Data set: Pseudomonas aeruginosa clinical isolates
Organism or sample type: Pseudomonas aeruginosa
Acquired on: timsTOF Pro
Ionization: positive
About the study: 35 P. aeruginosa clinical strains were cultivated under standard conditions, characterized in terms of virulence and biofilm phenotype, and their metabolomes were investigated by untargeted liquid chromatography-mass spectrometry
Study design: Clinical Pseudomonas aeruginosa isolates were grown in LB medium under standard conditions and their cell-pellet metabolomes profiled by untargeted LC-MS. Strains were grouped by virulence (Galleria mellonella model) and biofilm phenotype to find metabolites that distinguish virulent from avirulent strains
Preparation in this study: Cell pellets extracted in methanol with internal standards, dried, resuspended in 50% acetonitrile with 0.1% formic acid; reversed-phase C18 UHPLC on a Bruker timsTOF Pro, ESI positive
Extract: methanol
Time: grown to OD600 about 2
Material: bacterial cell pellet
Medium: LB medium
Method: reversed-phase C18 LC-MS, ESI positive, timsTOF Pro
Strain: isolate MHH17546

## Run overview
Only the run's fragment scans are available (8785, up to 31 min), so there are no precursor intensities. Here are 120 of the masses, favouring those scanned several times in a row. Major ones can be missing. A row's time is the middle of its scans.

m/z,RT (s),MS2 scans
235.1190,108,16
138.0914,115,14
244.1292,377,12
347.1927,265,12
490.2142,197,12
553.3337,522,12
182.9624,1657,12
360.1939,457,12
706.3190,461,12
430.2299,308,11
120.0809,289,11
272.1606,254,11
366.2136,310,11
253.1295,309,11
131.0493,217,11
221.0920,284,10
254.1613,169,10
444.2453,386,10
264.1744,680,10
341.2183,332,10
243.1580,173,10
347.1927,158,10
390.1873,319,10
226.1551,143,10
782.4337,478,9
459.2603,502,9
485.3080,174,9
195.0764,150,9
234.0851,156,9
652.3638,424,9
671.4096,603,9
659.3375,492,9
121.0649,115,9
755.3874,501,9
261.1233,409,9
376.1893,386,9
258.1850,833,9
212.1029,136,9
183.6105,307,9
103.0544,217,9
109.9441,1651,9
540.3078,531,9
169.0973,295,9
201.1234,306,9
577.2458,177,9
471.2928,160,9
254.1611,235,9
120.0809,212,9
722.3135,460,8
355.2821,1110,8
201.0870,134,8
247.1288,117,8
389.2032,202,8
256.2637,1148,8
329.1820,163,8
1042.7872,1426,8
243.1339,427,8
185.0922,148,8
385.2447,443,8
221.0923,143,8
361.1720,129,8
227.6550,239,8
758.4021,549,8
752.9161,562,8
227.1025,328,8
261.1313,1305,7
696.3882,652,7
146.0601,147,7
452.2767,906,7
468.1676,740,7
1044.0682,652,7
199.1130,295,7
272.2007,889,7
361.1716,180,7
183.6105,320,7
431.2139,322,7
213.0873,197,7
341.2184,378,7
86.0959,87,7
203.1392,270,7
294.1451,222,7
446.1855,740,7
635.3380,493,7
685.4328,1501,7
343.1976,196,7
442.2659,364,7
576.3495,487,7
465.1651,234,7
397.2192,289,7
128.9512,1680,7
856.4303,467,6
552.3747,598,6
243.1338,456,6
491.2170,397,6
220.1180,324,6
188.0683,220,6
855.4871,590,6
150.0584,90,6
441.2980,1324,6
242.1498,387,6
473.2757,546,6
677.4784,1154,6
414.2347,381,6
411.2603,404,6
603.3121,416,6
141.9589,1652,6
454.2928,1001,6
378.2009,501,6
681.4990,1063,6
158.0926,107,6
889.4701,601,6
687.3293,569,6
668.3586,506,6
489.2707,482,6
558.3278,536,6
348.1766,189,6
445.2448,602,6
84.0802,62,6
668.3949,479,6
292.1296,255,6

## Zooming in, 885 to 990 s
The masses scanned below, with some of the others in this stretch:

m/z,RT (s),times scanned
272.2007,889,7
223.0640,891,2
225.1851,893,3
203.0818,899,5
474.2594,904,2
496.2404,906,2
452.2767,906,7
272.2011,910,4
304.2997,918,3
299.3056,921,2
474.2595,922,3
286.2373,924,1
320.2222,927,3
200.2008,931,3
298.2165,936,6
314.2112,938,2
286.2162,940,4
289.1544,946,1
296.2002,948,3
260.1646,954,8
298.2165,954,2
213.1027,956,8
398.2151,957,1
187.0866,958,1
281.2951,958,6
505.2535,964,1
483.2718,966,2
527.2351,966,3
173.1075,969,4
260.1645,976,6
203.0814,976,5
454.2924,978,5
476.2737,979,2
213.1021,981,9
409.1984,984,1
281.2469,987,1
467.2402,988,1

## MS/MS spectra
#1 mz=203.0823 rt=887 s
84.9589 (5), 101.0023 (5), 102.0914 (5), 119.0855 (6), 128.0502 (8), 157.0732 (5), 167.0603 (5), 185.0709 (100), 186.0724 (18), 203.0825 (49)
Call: Tentatively Vasicinone, O=c1c2ccccc2nc2n1CCC2O (C11H10N2O2, [M+H]+). (p = 0.60). Class: Diazanaphthalenes.
Peak assignments: 119.0855 C9H11+; 128.0502 C9H6N+; 167.0603 C11H7N2+; 185.0709 C11H9N2O+; 203.0825 precursor
Ranked candidates for C11H10N2O2 [M+H]+: Vasicinone, O=c1c2ccccc2nc2n1CCC2O: 0.60; something else: 0.40

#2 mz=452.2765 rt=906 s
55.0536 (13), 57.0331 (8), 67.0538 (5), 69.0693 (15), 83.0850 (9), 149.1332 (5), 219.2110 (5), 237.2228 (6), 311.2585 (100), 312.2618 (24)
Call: Level 3: LPE 16:1 | C21H42NO7P | [M+H]+. Double-bond position and branching are not determined.
Peak assignments: 55.0536 C4H7+; 57.0331 C3H5O+; 67.0538 C5H7+; 69.0693 C5H9+; 83.0850 C6H11+; 149.1332 C11H17+; 219.2110 C16H27+; 311.2585 C19H35O3+

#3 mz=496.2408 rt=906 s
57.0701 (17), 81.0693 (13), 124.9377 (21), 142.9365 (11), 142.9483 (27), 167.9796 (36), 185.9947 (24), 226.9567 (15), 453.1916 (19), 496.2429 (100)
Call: Appears at about the same time as scan 2, and the two masses fit one molecule, C21H42NO7P, as [M+H]+ there and [M+2Na-H]+ here. Without that clue: By mass alone: 81.0693 C6H9+, 57.0701 C4H9+.

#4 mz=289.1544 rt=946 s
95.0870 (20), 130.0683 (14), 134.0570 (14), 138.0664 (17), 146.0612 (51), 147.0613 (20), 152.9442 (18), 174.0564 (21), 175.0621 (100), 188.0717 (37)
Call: C16H21N2O3+; most likely C16H20N2O3 as [M+H]+. No structure assigned.

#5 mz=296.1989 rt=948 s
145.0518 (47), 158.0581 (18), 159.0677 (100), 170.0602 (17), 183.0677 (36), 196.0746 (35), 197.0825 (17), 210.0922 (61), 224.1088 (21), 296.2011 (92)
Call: Unassigned.

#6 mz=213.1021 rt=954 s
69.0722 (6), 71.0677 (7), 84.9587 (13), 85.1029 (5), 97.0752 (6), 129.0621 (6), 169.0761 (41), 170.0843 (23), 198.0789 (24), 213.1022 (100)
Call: C13H13N2O+; most likely C13H12N2O as [M+H]+. No structure assigned. This scan alone may not settle the call. (p = 0.75).
Peak assignments: 97.0752 C5H9N2+; 169.0761 C11H9N2+; 170.0843 C11H10N2+•; 198.0789 C12H10N2O+•; 213.1022 precursor
Ranked candidates for C13H12N2O [M+H]+: 3,3-dipyridin-2-ylpropanal, O=CCC(c1ccccn1)c1ccccn1: 0.12; Harmine, COc1ccc2c(c1)[nH]c1c(C)nccc12: 0.08; 6-Methoxyharman, COc1ccc2[nH]c3c(C)nccc3c2c1: 0.06; something else: 0.74

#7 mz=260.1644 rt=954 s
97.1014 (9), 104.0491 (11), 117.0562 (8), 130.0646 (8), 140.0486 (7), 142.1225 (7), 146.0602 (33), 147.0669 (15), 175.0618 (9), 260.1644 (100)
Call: Tentatively 2-heptyl-3-hydroxy-4(1H)-Quinolone, CCCCCCCc1nc2ccccc2c(O)c1O (C16H21NO2, [M+H]+). (p = 0.52). Class: Quinolines and derivatives.
Peak assignments: 97.1014 C7H13+; 104.0491 C7H6N+; 130.0646 C9H8N+; 140.0486 C10H6N+; 142.1225 C8H16NO+; 146.0602 C9H8NO+; 260.1644 precursor
Ranked candidates for C16H21NO2 [M+H]+: 2-heptyl-3-hydroxy-4(1H)-Quinolone, CCCCCCCc1nc2ccccc2c(O)c1O: 0.52; something else: 0.48

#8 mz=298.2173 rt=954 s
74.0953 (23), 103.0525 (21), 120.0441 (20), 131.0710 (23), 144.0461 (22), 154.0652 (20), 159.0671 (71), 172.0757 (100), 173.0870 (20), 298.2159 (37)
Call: Tentative composition C20H28NO+. (p = 0.63). Class: Quinolines and derivatives.
Peak assignments: 120.0441 C7H6NO+; 154.0652 C11H8N+; 159.0671 C10H9NO+•; 172.0757 C11H10NO+; 298.2159 precursor

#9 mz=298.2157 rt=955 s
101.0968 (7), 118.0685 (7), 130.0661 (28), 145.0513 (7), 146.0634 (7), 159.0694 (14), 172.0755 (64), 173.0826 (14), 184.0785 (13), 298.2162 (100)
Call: C20H28NO+; most likely C20H27NO as [M+H]+. No structure assigned. (p = 0.88). Class: Quinolines and derivatives.
Peak assignments: 101.0968 C6H13O+; 130.0661 C9H8N+; 145.0513 C9H7NO+•; 172.0755 C11H10NO+; 173.0826 C11H11NO+•; 298.2162 precursor

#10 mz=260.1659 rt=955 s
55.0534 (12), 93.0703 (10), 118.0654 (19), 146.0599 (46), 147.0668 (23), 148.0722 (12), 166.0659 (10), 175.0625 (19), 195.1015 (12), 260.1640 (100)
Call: By mass alone: 118.0654 C8H8N+, 93.0703 C7H9+.

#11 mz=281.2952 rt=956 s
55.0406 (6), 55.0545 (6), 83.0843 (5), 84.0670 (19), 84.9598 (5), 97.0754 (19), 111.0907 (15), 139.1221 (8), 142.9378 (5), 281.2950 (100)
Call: The ion is C18H37N2+. This scan alone may not settle the call.

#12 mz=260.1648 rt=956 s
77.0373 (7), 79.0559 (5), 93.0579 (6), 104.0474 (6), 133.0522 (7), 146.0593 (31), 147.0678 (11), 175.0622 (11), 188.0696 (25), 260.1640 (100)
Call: C16H22NO2+; most likely C16H21NO2 as [M+H]+. No structure assigned. This scan alone may not settle the call. (p = 0.74).
Peak assignments: 93.0579 C6H7N+•; 133.0522 C8H7NO+•; 146.0593 C9H8NO+; 147.0678 C9H9NO+•; 175.0622 C10H9NO2+•; 260.1640 precursor
Ranked candidates for C16H21NO2 [M+H]+: 2-heptyl-3-hydroxy-4(1H)-Quinolone, CCCCCCCc1nc2ccccc2c(O)c1O: 0.15; something else: 0.85

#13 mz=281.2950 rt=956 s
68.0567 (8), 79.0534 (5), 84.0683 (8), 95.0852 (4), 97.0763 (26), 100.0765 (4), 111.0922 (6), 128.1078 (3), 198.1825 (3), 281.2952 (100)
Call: C18H37N2+; most likely C18H36N2 as [M+H]+. No structure assigned. This scan alone may not settle the call. (p = 0.92).
Peak assignments: 79.0534 C6H7+; 95.0852 C7H11+; 97.0763 C5H9N2+; 111.0922 C6H11N2+; 281.2952 precursor
Ranked candidates for C18H36N2 [M+H]+: 2-pentadecyl-4,5-dihydro-1H-imidazole, CCCCCCCCCCCCCCCC1=NCCN1: 0.43; something else: 0.57

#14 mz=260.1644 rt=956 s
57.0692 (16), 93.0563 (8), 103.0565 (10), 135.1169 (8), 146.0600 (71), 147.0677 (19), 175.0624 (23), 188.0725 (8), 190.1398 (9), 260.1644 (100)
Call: [M+H]+ of C16H21NO2, probably 2-heptyl-3-hydroxy-4(1H)-Quinolone, CCCCCCCc1nc2ccccc2c(O)c1O. This scan alone may not settle the call. (p = 0.76).
Peak assignments: 57.0692 C4H9+ (*CCCC); 135.1169 C10H15+; 146.0600 C9H8NO+; 147.0677 C9H9NO+•; 175.0624 C10H9NO2+•; 260.1644 precursor
Ranked candidates for C16H21NO2 [M+H]+: 2-heptyl-3-hydroxy-4(1H)-Quinolone, CCCCCCCc1nc2ccccc2c(O)c1O: 0.76; something else: 0.24

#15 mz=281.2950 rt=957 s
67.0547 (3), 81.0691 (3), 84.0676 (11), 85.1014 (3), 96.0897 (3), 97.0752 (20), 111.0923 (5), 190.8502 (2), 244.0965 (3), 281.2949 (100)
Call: C18H37N2+; most likely C18H36N2 as [M+H]+. No structure assigned. This scan alone may not settle the call. (p = 0.92).
Peak assignments: 67.0547 C5H7+; 81.0691 C6H9+; 85.1014 C6H13+; 97.0752 C5H9N2+; 111.0923 C6H11N2+; 281.2949 precursor
Ranked candidates for C18H36N2 [M+H]+: 2-pentadecyl-4,5-dihydro-1H-imidazole, CCCCCCCCCCCCCCCC1=NCCN1: 0.43; something else: 0.57

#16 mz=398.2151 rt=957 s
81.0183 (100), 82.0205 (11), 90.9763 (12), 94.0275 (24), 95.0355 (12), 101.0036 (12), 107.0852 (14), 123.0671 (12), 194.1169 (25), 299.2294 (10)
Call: By mass alone: 107.0852 C8H11+, 95.0355 C3H3N4+.

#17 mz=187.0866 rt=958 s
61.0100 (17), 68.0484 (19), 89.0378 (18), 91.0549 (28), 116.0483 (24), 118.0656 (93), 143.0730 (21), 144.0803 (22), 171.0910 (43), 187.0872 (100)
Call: Tentatively Deoxyvasicinone, O=c1c2ccccc2nc2n1CCC2 (C11H10N2O, [M+H]+). This scan alone may not settle the call. (p = 0.57).
Peak assignments: 89.0378 C7H5+; 91.0549 C7H7+; 118.0656 C8H8N+; 143.0730 C10H9N+•; 144.0803 C10H10N+; 187.0872 precursor
Ranked candidates for C11H10N2O [M+H]+: Deoxyvasicinone, O=c1c2ccccc2nc2n1CCC2: 0.57; something else: 0.43

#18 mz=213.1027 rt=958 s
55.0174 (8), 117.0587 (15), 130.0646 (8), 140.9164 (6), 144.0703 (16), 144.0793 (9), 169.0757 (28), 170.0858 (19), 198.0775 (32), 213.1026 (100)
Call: The ion is C13H13N2O+. This scan alone may not settle the call.

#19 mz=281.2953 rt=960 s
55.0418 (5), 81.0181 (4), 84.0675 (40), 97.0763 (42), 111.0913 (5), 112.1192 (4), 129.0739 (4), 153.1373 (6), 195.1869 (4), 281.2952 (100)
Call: By mass alone: 111.0913 C6H11N2+, 97.0763 C5H9N2+.

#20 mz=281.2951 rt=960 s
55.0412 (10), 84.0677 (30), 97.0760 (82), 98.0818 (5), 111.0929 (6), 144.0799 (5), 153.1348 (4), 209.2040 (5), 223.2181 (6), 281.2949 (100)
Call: By mass alone: 97.0760 C5H9N2+. Tentative formulas, best first: C18H37N2+ 0.45.

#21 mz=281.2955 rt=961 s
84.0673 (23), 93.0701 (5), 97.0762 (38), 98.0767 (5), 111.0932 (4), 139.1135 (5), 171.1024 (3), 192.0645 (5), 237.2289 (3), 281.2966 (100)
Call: By mass alone: 97.0762 C5H9N2+.

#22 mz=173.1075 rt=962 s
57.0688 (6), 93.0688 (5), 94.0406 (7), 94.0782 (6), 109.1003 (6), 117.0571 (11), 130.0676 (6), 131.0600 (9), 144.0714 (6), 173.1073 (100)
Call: Tentative composition C11H13N2+.

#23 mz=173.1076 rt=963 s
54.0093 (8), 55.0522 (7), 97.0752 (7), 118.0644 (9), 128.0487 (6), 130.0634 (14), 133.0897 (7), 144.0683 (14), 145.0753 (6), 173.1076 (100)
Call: Tentative composition C11H13N2+.

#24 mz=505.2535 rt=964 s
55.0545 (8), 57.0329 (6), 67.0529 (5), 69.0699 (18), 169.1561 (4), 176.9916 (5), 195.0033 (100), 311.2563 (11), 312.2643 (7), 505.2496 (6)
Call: Likely the lipid LPG 16:1 (C22H43O9P, [M+Na]+). (p = 0.88).
Peak assignments: 55.0545 C4H7+; 57.0329 C3H5O+; 69.0699 C5H9+; 176.9916 C3H7NaO5P+; 195.0033 C3H9NaO6P+; 311.2563 C17H36NaO3+; 505.2496 precursor

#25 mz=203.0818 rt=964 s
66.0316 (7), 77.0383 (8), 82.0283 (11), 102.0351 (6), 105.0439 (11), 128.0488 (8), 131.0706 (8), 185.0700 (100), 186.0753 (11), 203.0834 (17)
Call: The ion is C11H11N2O2+. This scan alone may not settle the call.

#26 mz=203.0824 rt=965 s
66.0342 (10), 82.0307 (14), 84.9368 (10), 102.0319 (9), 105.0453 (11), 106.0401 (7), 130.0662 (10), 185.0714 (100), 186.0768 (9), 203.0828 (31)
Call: [M+H]+ of C11H10N2O2, probably Vasicinone, O=c1c2ccccc2nc2n1CCC2O. (p = 0.80). Class: Diazanaphthalenes. This scan alone may not settle the call.
Peak assignments: 66.0342 C4H4N+; 105.0453 C6H5N2+; 185.0714 C11H9N2O+; 203.0828 precursor
Ranked candidates for C11H10N2O2 [M+H]+: Vasicinone, O=c1c2ccccc2nc2n1CCC2O: 0.80; something else: 0.20

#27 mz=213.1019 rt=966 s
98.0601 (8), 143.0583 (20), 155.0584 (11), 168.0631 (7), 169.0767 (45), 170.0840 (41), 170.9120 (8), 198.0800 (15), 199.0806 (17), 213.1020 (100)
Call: Tentatively Harmine, COc1ccc2c(c1)[nH]c1c(C)nccc12 or a related isomer (C13H12N2O, [M+H]+). This scan alone may not settle the call. (p = 0.59).
Peak assignments: 98.0601 C5H8NO+; 169.0767 C11H9N2+; 170.0840 C11H10N2+•; 213.1020 precursor
Ranked candidates for C13H12N2O [M+H]+: Harmine, COc1ccc2c(c1)[nH]c1c(C)nccc12: 0.39; 7-methoxy-1-methyl-2H-pyrido[3,4-b]indole, COc1ccc2c3cc[nH]c(C)c-3nc2c1: 0.15; 6-Methoxyharman, COc1ccc2[nH]c3c(C)nccc3c2c1: 0.08; something else: 0.38

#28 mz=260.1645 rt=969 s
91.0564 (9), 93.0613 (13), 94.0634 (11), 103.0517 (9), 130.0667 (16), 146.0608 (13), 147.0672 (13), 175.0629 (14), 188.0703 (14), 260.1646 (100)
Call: The ion is C16H22NO2+.

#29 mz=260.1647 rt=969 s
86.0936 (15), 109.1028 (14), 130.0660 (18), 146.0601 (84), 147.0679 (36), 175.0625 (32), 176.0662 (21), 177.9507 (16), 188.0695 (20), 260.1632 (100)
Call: Tentatively 2-heptyl-3-hydroxy-4(1H)-Quinolone, CCCCCCCc1nc2ccccc2c(O)c1O or a related isomer (C16H21NO2, [M+H]+). This scan alone may not settle the call. (p = 0.68).
Peak assignments: 130.0660 C9H8N+; 146.0601 C9H8NO+; 147.0679 C9H9NO+•; 175.0625 C10H9NO2+•; 260.1632 precursor
Ranked candidates for C16H21NO2 [M+H]+: 2-heptyl-3-hydroxy-4(1H)-Quinolone, CCCCCCCc1nc2ccccc2c(O)c1O: 0.47; something else: 0.53

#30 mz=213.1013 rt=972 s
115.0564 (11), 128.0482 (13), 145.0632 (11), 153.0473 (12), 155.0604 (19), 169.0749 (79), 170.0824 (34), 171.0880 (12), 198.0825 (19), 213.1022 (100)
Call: The ion is C13H13N2O+. This scan alone may not settle the call.

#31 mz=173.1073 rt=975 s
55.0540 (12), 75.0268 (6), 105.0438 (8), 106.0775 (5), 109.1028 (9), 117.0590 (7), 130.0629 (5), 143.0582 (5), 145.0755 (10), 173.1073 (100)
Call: The ion is C11H13N2+.

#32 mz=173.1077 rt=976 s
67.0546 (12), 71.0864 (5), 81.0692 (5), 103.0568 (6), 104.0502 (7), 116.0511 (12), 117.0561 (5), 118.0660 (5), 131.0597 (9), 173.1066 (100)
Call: The ion is C11H13N2+. This scan alone may not settle the call. (p = 0.94).
Peak assignments: 67.0546 C5H7+; 81.0692 C6H9+; 104.0502 C7H6N+; 118.0660 C8H8N+; 131.0597 C8H7N2+; 173.1066 precursor

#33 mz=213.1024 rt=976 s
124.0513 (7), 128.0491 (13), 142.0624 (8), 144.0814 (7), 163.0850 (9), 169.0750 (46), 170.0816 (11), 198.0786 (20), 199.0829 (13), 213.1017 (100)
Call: The ion is C13H13N2O+.

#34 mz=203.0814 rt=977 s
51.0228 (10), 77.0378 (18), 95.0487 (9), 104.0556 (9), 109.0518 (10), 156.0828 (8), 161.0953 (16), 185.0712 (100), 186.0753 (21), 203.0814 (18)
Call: C11H11N2O2+; most likely C11H10N2O2 as [M+H]+. No structure assigned. (p = 0.87).
Peak assignments: 51.0228 C4H3+; 77.0378 C6H5+; 95.0487 C6H7O+; 185.0712 C11H9N2O+; 203.0814 precursor
Ranked candidates for C11H10N2O2 [M+H]+: Vasicinone, O=c1c2ccccc2nc2n1CCC2O: 0.39; 2-(4-methyl-5-oxo-4H-pyrazol-1-yl)benzaldehyde, CC1C=NN(c2ccccc2C=O)C1=O: 0.04; 4-imino-6-methylquinolizine-3-carboxylic acid, Cc1cccc2ccc(C(=O)O)c(=N)n12: 0.04; something else: 0.53

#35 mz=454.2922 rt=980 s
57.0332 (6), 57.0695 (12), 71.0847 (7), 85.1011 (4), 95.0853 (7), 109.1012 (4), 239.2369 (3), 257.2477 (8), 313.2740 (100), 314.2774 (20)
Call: Lipid: LPE 16:0 (C21H44NO7P, [M+H]+). The spectrum gives chain length, not branching or attachment site.
Peak assignments: 57.0332 C3H5O+; 57.0695 C4H9+; 71.0847 C5H11+; 85.1011 C6H13+; 95.0853 C7H11+; 257.2477 C16H33O2+; 313.2740 C19H37O3+

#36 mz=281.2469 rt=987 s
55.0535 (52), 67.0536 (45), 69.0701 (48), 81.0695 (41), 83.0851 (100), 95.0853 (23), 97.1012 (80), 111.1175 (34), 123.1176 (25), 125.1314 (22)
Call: The ion is C18H33O2+. (p = 1.00). Class: Fatty Acyls.
Peak assignments: 55.0535 C4H7+; 67.0536 C5H7+; 69.0701 C5H9+; 81.0695 C6H9+; 83.0851 C6H11+; 95.0853 C7H11+; 97.1012 C7H13+; 111.1175 C8H15+; 123.1176 C9H15+

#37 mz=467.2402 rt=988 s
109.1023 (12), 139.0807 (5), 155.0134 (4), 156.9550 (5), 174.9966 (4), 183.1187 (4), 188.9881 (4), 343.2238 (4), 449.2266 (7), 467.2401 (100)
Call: Tentative composition C26H36NaO6+.

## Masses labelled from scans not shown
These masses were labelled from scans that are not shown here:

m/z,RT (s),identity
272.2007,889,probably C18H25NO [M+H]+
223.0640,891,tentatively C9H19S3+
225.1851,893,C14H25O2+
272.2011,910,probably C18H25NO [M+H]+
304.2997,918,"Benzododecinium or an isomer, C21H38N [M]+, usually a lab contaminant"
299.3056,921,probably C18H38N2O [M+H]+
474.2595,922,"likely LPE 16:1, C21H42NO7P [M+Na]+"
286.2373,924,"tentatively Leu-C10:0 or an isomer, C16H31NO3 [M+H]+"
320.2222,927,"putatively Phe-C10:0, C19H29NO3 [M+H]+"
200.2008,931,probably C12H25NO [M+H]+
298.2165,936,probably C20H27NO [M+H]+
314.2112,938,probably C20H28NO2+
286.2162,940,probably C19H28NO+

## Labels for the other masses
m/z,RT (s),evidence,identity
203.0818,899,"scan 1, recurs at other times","tentatively Vasicinone, C11H10N2O2 [M+H]+ (perhaps background, or a peak's tail)"
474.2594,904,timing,probably [M+Na]+ of the molecule that gives 452.2767 (LPE 16:1)
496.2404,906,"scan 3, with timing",probably [M+2Na-H]+ of the molecule that gives 452.2767 (LPE 16:1)
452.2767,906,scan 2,"LPE 16:1, C21H42NO7P [M+H]+"
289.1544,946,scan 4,probably C16H20N2O3 [M+H]+
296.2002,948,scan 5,unlabelled
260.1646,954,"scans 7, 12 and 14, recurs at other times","likely 2-heptyl-3-hydroxy-4(1H)-Quinolone, C16H21NO2 [M+H]+ (perhaps background, or a peak's tail)"
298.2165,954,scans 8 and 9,probably C20H27NO [M+H]+
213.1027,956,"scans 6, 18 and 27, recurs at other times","tentatively Harmine or an isomer, C13H12N2O [M+H]+ (perhaps background, or a peak's tail)"
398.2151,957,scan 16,unlabelled
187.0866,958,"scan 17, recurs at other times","tentatively Deoxyvasicinone, C11H10N2O [M+H]+ (perhaps background, or a peak's tail)"
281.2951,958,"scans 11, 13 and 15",probably C18H36N2 [M+H]+
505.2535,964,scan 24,"likely LPG 16:1, C22H43O9P [M+Na]+"
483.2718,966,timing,probably [M+H]+ of the molecule that gives 505.2535 (likely LPG 16:1)
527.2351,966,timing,probably [M+2Na-H]+ of the molecule that gives 505.2535 (likely LPG 16:1)
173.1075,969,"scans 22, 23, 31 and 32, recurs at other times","tentatively C11H13N2+ (perhaps background, or a peak's tail)"
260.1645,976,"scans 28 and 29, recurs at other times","tentatively 2-heptyl-3-hydroxy-4(1H)-Quinolone or an isomer, C16H21NO2 [M+H]+ (perhaps background, or a peak's tail)"
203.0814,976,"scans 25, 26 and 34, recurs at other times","likely Vasicinone, C11H10N2O2 [M+H]+ (perhaps background, or a peak's tail)"
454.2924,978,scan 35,"LPE 16:0, C21H44NO7P [M+H]+"
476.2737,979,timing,probably [M+Na]+ of the molecule that gives 454.2924 (LPE 16:0)
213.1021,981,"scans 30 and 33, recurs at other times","probably C13H13N2O+ (perhaps background, or a peak's tail)"
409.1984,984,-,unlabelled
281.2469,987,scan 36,C18H33O2+
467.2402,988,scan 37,tentatively C26H36NaO6+

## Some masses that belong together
- At 906 s, 3 masses probably come from one molecule, LPE 16:1 (C21H42NO7P): 452.2767 [M+H]+, 474.2594 [M+Na]+ and 496.2404 [M+2Na-H]+.
- At 964 s, 3 masses probably come from one molecule, likely LPG 16:1 (C22H43O9P): 505.2535 [M+Na]+, 483.2718 [M+H]+ and 527.2351 [M+2Na-H]+.
- At 978 s, 2 masses probably come from one molecule, LPE 16:0 (C21H44NO7P): 454.2924 [M+H]+ and 476.2737 [M+Na]+.